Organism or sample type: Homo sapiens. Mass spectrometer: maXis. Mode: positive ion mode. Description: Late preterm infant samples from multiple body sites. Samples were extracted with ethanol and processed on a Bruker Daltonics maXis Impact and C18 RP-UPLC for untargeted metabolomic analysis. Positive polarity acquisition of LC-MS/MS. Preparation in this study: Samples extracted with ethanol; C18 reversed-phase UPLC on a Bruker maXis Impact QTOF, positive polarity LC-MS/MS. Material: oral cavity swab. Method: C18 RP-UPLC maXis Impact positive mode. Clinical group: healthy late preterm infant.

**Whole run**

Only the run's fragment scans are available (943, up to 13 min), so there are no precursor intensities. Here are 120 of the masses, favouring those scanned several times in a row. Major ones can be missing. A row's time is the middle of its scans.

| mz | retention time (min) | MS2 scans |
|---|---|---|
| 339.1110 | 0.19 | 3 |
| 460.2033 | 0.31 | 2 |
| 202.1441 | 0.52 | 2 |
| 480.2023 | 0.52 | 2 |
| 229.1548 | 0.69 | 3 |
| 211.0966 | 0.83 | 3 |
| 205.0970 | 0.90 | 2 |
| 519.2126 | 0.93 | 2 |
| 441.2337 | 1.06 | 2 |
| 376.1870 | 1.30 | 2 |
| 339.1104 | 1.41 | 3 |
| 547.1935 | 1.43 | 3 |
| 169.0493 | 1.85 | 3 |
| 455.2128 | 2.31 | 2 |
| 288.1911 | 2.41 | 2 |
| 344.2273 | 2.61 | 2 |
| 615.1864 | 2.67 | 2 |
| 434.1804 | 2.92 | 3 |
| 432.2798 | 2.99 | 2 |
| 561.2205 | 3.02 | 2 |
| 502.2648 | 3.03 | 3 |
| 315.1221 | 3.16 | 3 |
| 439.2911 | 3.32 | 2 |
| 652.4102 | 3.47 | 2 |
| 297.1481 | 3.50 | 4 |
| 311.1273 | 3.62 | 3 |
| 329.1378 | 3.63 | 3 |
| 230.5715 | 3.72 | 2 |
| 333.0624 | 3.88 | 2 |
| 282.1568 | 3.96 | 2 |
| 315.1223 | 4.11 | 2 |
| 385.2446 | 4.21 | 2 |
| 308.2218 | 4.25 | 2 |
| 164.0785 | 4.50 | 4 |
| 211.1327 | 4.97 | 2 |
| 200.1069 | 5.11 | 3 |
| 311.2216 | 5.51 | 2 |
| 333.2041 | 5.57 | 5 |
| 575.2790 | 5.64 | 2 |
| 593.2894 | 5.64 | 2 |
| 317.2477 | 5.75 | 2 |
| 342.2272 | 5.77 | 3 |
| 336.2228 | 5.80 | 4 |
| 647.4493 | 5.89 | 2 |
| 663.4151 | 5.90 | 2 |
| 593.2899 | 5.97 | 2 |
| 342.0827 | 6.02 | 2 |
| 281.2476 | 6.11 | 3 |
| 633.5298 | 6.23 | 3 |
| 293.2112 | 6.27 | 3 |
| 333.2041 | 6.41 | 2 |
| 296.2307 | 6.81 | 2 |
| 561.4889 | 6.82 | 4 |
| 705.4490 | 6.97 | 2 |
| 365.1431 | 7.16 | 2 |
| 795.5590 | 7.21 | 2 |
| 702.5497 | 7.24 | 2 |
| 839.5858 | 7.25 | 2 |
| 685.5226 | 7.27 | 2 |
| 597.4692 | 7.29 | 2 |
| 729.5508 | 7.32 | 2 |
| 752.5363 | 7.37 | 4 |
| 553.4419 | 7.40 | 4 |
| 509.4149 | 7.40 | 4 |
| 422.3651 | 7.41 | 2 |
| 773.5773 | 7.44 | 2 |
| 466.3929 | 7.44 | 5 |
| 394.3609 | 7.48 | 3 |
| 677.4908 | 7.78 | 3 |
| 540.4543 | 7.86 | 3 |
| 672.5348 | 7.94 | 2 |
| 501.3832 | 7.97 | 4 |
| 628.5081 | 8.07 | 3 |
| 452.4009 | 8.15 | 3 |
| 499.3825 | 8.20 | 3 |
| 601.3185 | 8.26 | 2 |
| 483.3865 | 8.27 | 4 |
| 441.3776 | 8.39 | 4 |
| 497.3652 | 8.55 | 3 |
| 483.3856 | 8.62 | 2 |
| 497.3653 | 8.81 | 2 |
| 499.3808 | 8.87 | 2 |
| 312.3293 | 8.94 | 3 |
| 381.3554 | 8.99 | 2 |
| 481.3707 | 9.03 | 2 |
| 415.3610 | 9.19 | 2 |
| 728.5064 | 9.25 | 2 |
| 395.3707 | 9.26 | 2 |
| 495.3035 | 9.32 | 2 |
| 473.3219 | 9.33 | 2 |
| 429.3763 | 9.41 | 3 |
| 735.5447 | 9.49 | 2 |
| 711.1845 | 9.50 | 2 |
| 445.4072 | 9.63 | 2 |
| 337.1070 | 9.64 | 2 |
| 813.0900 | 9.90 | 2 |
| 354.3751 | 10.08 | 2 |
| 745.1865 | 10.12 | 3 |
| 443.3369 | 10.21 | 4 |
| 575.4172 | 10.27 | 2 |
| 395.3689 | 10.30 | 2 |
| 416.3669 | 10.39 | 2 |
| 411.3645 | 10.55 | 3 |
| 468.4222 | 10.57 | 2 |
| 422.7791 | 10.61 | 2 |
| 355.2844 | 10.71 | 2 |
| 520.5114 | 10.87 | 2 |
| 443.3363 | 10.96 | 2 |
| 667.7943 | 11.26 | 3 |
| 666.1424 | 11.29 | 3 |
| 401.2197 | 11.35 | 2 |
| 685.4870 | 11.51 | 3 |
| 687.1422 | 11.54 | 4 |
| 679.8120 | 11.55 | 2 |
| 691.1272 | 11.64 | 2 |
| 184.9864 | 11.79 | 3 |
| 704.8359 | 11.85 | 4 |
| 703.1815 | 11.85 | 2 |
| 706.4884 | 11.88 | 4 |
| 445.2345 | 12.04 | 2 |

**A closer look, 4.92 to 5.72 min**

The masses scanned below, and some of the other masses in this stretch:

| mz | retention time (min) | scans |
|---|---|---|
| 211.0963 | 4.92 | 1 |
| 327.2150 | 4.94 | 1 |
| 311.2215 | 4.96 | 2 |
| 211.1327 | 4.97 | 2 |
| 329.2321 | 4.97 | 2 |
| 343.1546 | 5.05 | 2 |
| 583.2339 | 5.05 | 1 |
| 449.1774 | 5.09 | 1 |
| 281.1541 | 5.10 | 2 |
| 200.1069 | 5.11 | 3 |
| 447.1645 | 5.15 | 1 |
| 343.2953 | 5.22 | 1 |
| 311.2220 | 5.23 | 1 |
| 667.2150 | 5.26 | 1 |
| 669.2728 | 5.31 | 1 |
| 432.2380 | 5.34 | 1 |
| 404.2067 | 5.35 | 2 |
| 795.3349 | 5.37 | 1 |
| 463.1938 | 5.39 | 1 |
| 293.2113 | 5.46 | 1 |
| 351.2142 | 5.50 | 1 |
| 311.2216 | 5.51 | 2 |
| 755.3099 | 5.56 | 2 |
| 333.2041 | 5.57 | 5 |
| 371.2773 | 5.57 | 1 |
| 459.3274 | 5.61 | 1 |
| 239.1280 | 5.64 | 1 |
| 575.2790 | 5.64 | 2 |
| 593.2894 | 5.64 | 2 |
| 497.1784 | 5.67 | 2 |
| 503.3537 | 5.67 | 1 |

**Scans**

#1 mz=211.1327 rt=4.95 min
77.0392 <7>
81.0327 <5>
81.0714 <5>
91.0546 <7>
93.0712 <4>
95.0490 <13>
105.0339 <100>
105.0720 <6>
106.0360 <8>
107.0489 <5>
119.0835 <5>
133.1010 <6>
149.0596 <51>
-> Ion C12H19O3+, likely [M+H]+ of C12H18O3; structure open.
Annotated peaks: 149.0596 C9H9O2+; 133.1010 C10H13+ loss of C2H6O3; 107.0489 C7H7O+; 105.0339 C7H5O+; 95.0490 C6H7O+; 93.0712 C7H9+; 91.0546 C7H7+; 81.0714 C6H9+; 81.0327 C5H5O+; 77.0392 C6H5+

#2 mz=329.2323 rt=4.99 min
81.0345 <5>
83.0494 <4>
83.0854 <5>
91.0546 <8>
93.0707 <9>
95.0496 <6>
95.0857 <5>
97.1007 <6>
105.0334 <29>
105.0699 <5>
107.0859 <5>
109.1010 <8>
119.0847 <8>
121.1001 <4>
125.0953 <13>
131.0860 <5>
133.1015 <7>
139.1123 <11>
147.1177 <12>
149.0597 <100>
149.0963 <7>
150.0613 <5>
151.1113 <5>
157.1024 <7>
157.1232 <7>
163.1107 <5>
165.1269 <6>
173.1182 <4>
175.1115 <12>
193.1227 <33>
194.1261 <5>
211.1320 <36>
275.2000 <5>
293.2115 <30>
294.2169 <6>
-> A weak lead: FA 18:2;O3, C18H32O5, [M+H]+.
Annotated peaks: 293.2115 C18H29O3+ loss of 2 H2O; 275.2000 C18H27O2+ loss of 3 H2O; 211.1320 C12H19O3+; 175.1115 C12H15O+; 173.1182 C9H17O3+; 165.1269 C11H17O+; 163.1107 C11H15O+; 157.1232 C9H17O2+; 157.1024 C12H13+; 151.1113 C10H15O+; 149.0963 C10H13O+; 149.0597 C9H9O2+; 147.1177 C11H15+; 139.1123 C9H15O+; 133.1015 C10H13+; 131.0860 C10H11+; 125.0953 C8H13O+; 121.1001 C9H13+; 119.0847 C9H11+; 109.1010 C8H13+; 107.0859 C8H11+; 105.0699 C8H9+; 105.0334 C7H5O+; 97.1007 C7H13+; 95.0857 C7H11+; 95.0496 C6H7O+; 93.0707 C7H9+; 91.0546 C7H7+; 83.0854 C6H11+; 83.0494 C5H7O+; 81.0345 C5H5O+

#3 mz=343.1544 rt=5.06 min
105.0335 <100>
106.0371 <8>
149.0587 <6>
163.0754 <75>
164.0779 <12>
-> Tentatively Di(propylene glycol) dibenzoate, CC(COCC(C)OC(=O)c1ccccc1)OC(=O)c1ccccc1 (C20H22O5, [M+H]+). Likely class: Benzene and substituted derivatives.
Annotated peaks: 163.0754 C10H11O2+; 149.0587 C9H9O2+; 105.0335 C7H5O+
Possible structures for C20H22O5 [M+H]+ (probability): Di(propylene glycol) dibenzoate, CC(COCC(C)OC(=O)c1ccccc1)OC(=O)c1ccccc1 59%; 2-(2-benzoyloxypropoxy)propyl benzoate, CC(COC(=O)c1ccccc1)OCC(C)OC(=O)c1ccccc1 11%; 3-(3-benzoyloxypropoxy)propyl benzoate, O=C(OCCCOCCCOC(=O)c1ccccc1)c1ccccc1 10%; 2-(1-benzoyloxypropan-2-yloxy)propyl benzoate, CC(COC(=O)c1ccccc1)OC(C)COC(=O)c1ccccc1 9%; something else 11%

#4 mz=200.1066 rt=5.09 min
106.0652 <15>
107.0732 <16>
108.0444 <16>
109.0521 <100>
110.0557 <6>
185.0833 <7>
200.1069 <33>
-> Tentatively 3-(4-methylanilino)phenol, Cc1ccc(Nc2cccc(O)c2)cc1 or a related isomer (C13H13NO, [M+H]+). Likely class: Benzene and substituted derivatives.
Annotated peaks: 200.1069 C13H14NO+ precursor; 108.0444 C6H6NO+ loss of C7H8; 106.0652 C7H8N+ loss of C6H6O

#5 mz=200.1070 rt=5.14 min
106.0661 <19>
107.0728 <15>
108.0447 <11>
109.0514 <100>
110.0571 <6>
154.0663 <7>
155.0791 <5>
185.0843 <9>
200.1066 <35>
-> Tentatively 3-(4-methylanilino)phenol, Cc1ccc(Nc2cccc(O)c2)cc1 or a related isomer (C13H13NO, [M+H]+). Likely class: Benzene and substituted derivatives.
Annotated peaks: 200.1066 C13H14NO+ precursor; 154.0663 C11H8N+ loss of C2H6O; 108.0447 C6H6NO+ loss of C7H8; 106.0661 C7H8N+ loss of C6H6O

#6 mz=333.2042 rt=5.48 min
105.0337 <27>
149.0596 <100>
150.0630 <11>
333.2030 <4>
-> Tentative composition C20H29O4+. This scan alone may not settle the call.
Annotated peaks: 333.2030 C20H29O4+ precursor; 149.0596 C9H9O2+; 105.0337 C7H5O+

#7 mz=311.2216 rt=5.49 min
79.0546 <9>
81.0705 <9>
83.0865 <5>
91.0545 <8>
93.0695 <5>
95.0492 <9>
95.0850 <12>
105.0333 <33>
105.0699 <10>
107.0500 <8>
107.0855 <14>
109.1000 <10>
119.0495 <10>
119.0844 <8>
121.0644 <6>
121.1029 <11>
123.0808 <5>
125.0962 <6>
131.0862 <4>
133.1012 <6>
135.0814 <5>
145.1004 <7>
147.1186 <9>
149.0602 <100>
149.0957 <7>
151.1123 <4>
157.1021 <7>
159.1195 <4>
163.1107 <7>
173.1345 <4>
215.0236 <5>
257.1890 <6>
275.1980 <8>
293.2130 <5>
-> Ion formula C18H31O4+; adduct and structure open. This scan alone may not settle the call.
Annotated peaks: 293.2130 C18H29O3+ loss of H2O; 275.1980 C18H27O2+ loss of 2 H2O; 257.1890 C18H25O+ loss of 3 H2O; 163.1107 C11H15O+; 157.1021 C12H13+; 151.1123 C10H15O+; 149.0957 C10H13O+; 149.0602 C9H9O2+; 147.1186 C11H15+; 145.1004 C11H13+; 135.0814 C9H11O+; 133.1012 C10H13+; 131.0862 C10H11+; 125.0962 C8H13O+; 123.0808 C8H11O+; 121.1029 C9H13+; 121.0644 C8H9O+; 119.0844 C9H11+; 119.0495 C8H7O+; 109.1000 C8H13+; 107.0855 C8H11+; 107.0500 C7H7O+; 105.0699 C8H9+; 105.0333 C7H5O+; 95.0850 C7H11+; 95.0492 C6H7O+; 93.0695 C7H9+; 91.0545 C7H7+; 83.0865 C6H11+; 81.0705 C6H9+; 79.0546 C6H7+

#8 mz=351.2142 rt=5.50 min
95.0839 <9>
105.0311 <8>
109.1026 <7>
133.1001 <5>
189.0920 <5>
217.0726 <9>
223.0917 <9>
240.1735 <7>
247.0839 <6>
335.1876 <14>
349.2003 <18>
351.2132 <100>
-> Ion formula C20H31O5+; adduct and structure open. This scan alone may not settle the call.

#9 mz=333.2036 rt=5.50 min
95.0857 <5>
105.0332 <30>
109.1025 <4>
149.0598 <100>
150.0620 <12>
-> Tentative composition C20H29O4+. This scan alone may not settle the call.
Annotated peaks: 149.0598 C9H9O2+; 109.1025 C8H13+; 105.0332 C7H5O+; 95.0857 C7H11+

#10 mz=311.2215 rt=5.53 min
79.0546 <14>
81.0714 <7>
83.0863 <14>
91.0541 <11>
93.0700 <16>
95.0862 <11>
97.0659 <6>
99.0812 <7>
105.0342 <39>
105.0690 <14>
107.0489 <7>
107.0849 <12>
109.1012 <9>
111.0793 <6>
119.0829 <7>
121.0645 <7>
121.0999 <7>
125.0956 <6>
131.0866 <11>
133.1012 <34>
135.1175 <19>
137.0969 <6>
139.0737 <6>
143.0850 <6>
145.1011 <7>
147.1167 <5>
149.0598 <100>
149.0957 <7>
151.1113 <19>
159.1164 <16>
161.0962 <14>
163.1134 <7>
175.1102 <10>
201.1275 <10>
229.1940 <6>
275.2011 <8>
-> Tentative composition C18H31O4+.
Annotated peaks: 275.2011 C18H27O2+ loss of 2 H2O; 229.1940 C17H25+; 163.1134 C11H15O+; 161.0962 C11H13O+; 159.1164 C12H15+; 151.1113 C10H15O+; 149.0957 C10H13O+; 149.0598 C9H9O2+; 147.1167 C11H15+; 145.1011 C11H13+; 143.0850 C11H11+; 137.0969 C9H13O+; 135.1175 C10H15+; 133.1012 C10H13+; 131.0866 C10H11+; 125.0956 C8H13O+; 121.0999 C9H13+; 121.0645 C8H9O+; 111.0793 C7H11O+; 109.1012 C8H13+; 107.0849 C8H11+; 107.0489 C7H7O+; 105.0690 C8H9+; 105.0342 C7H5O+; 99.0812 C6H11O+; 97.0659 C6H9O+; 95.0862 C7H11+; 93.0700 C7H9+; 91.0541 C7H7+; 83.0863 C6H11+; 81.0714 C6H9+; 79.0546 C6H7+

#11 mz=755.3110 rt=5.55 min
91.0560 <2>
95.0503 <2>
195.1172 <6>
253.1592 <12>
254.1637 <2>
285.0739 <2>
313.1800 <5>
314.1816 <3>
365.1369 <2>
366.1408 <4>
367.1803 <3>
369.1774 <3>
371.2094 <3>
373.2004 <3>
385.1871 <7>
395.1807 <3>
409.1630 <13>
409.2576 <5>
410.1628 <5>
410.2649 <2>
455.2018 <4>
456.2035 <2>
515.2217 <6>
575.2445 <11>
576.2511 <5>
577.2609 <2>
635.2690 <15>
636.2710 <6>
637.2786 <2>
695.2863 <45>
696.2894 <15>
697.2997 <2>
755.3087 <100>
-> Tentative composition C34H52NaO17+.
Annotated peaks: 755.3087 C34H52NaO17+ precursor; 695.2863 C32H48NaO15+ loss of C2H4O2; 637.2786 C30H46NaO13+; 575.2445 C28H40NaO11+; 515.2217 C26H36NaO9+; 455.2018 C24H32NaO7+; 371.2094 C19H31O7+; 369.1774 C15H29O10+; 195.1172 C15H15+; 95.0503 C6H7O+; 91.0560 C7H7+

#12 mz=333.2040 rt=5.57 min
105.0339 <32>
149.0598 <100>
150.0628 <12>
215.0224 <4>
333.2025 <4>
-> Tentative composition C20H29O4+. This scan alone may not settle the call.
Annotated peaks: 333.2025 C20H29O4+ precursor; 149.0598 C9H9O2+; 105.0339 C7H5O+

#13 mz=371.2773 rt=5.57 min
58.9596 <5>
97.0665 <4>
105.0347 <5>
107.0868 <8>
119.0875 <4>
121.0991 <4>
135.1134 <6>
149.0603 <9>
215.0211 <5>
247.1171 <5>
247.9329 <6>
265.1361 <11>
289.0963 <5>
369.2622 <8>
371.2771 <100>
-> Tentative composition C21H39O5+. This scan alone may not settle the call.

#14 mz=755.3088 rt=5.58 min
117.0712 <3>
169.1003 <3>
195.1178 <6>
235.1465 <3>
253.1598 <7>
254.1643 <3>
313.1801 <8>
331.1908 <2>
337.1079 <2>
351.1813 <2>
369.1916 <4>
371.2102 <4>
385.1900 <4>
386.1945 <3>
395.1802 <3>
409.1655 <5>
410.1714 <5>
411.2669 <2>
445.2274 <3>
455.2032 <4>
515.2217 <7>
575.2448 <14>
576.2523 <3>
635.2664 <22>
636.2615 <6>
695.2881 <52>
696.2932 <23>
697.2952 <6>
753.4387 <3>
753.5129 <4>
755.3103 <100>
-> Tentative composition C34H52NaO17+.
Annotated peaks: 755.3103 C34H52NaO17+ precursor; 695.2881 C32H48NaO15+ loss of C2H4O2; 575.2448 C28H40NaO11+; 515.2217 C26H36NaO9+; 455.2032 C24H32NaO7+; 445.2274 C18H37O12+; 371.2102 C19H31O7+; 253.1598 C18H21O+; 195.1178 C15H15+; 117.0712 C9H9+

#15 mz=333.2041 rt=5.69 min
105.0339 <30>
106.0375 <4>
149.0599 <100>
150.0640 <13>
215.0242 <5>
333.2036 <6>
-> Tentative composition C20H29O4+. This scan alone may not settle the call.
Annotated peaks: 333.2036 C20H29O4+ precursor; 149.0599 C9H9O2+; 105.0339 C7H5O+

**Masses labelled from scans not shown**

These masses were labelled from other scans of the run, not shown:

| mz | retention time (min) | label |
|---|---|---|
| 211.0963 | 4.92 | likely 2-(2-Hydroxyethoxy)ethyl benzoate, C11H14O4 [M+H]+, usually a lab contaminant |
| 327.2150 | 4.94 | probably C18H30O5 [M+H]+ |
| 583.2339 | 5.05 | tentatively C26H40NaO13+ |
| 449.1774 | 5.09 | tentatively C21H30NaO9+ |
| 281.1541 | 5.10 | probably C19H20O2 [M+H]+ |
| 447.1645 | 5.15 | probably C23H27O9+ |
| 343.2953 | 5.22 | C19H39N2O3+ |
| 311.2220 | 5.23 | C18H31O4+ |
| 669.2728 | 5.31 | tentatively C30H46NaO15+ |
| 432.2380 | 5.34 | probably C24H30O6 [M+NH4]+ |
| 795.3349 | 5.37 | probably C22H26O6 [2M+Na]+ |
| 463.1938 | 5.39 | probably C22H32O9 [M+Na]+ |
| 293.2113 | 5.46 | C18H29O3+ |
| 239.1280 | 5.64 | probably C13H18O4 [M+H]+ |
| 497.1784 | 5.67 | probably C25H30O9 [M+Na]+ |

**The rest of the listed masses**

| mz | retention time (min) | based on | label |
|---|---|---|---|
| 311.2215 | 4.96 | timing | probably [M+H-H2O]+ of the molecule that gives 329.2321 (tentatively FA 18:2;O3) |
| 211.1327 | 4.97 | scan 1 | probably C12H18O3 [M+H]+ |
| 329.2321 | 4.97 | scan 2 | tentatively FA 18:2;O3, C18H32O5 [M+H]+ |
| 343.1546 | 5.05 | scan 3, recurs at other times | tentatively Di(propylene glycol) dibenzoate, C20H22O5 [M+H]+, usually a lab contaminant (perhaps background, or a peak's tail) |
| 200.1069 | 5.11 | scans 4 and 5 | tentatively 3-(4-methylanilino)phenol or an isomer, C13H13NO [M+H]+ |
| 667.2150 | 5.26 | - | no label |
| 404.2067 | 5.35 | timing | probably [M+NH4]+ of the molecule that gives 795.3349 (C22H26O6) |
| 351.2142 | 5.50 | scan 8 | probably C20H31O5+ |
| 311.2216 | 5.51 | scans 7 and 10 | probably C18H31O4+ |
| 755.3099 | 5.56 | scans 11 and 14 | tentatively C34H52NaO17+ |
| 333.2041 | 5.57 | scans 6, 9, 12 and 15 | tentatively C20H29O4+ |
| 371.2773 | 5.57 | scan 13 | tentatively C21H39O5+ |
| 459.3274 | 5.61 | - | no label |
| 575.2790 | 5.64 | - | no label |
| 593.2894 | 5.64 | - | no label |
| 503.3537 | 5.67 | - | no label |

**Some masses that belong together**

- At 4.97 min, 2 masses probably come from one molecule, tentatively FA 18:2;O3 (C18H32O5): 329.2321 [M+H]+ and 311.2215 [M+H-H2O]+.
- At 5.37 min, 2 masses probably come from one molecule, C22H26O6: 795.3349 [2M+Na]+ and 404.2067 [M+NH4]+.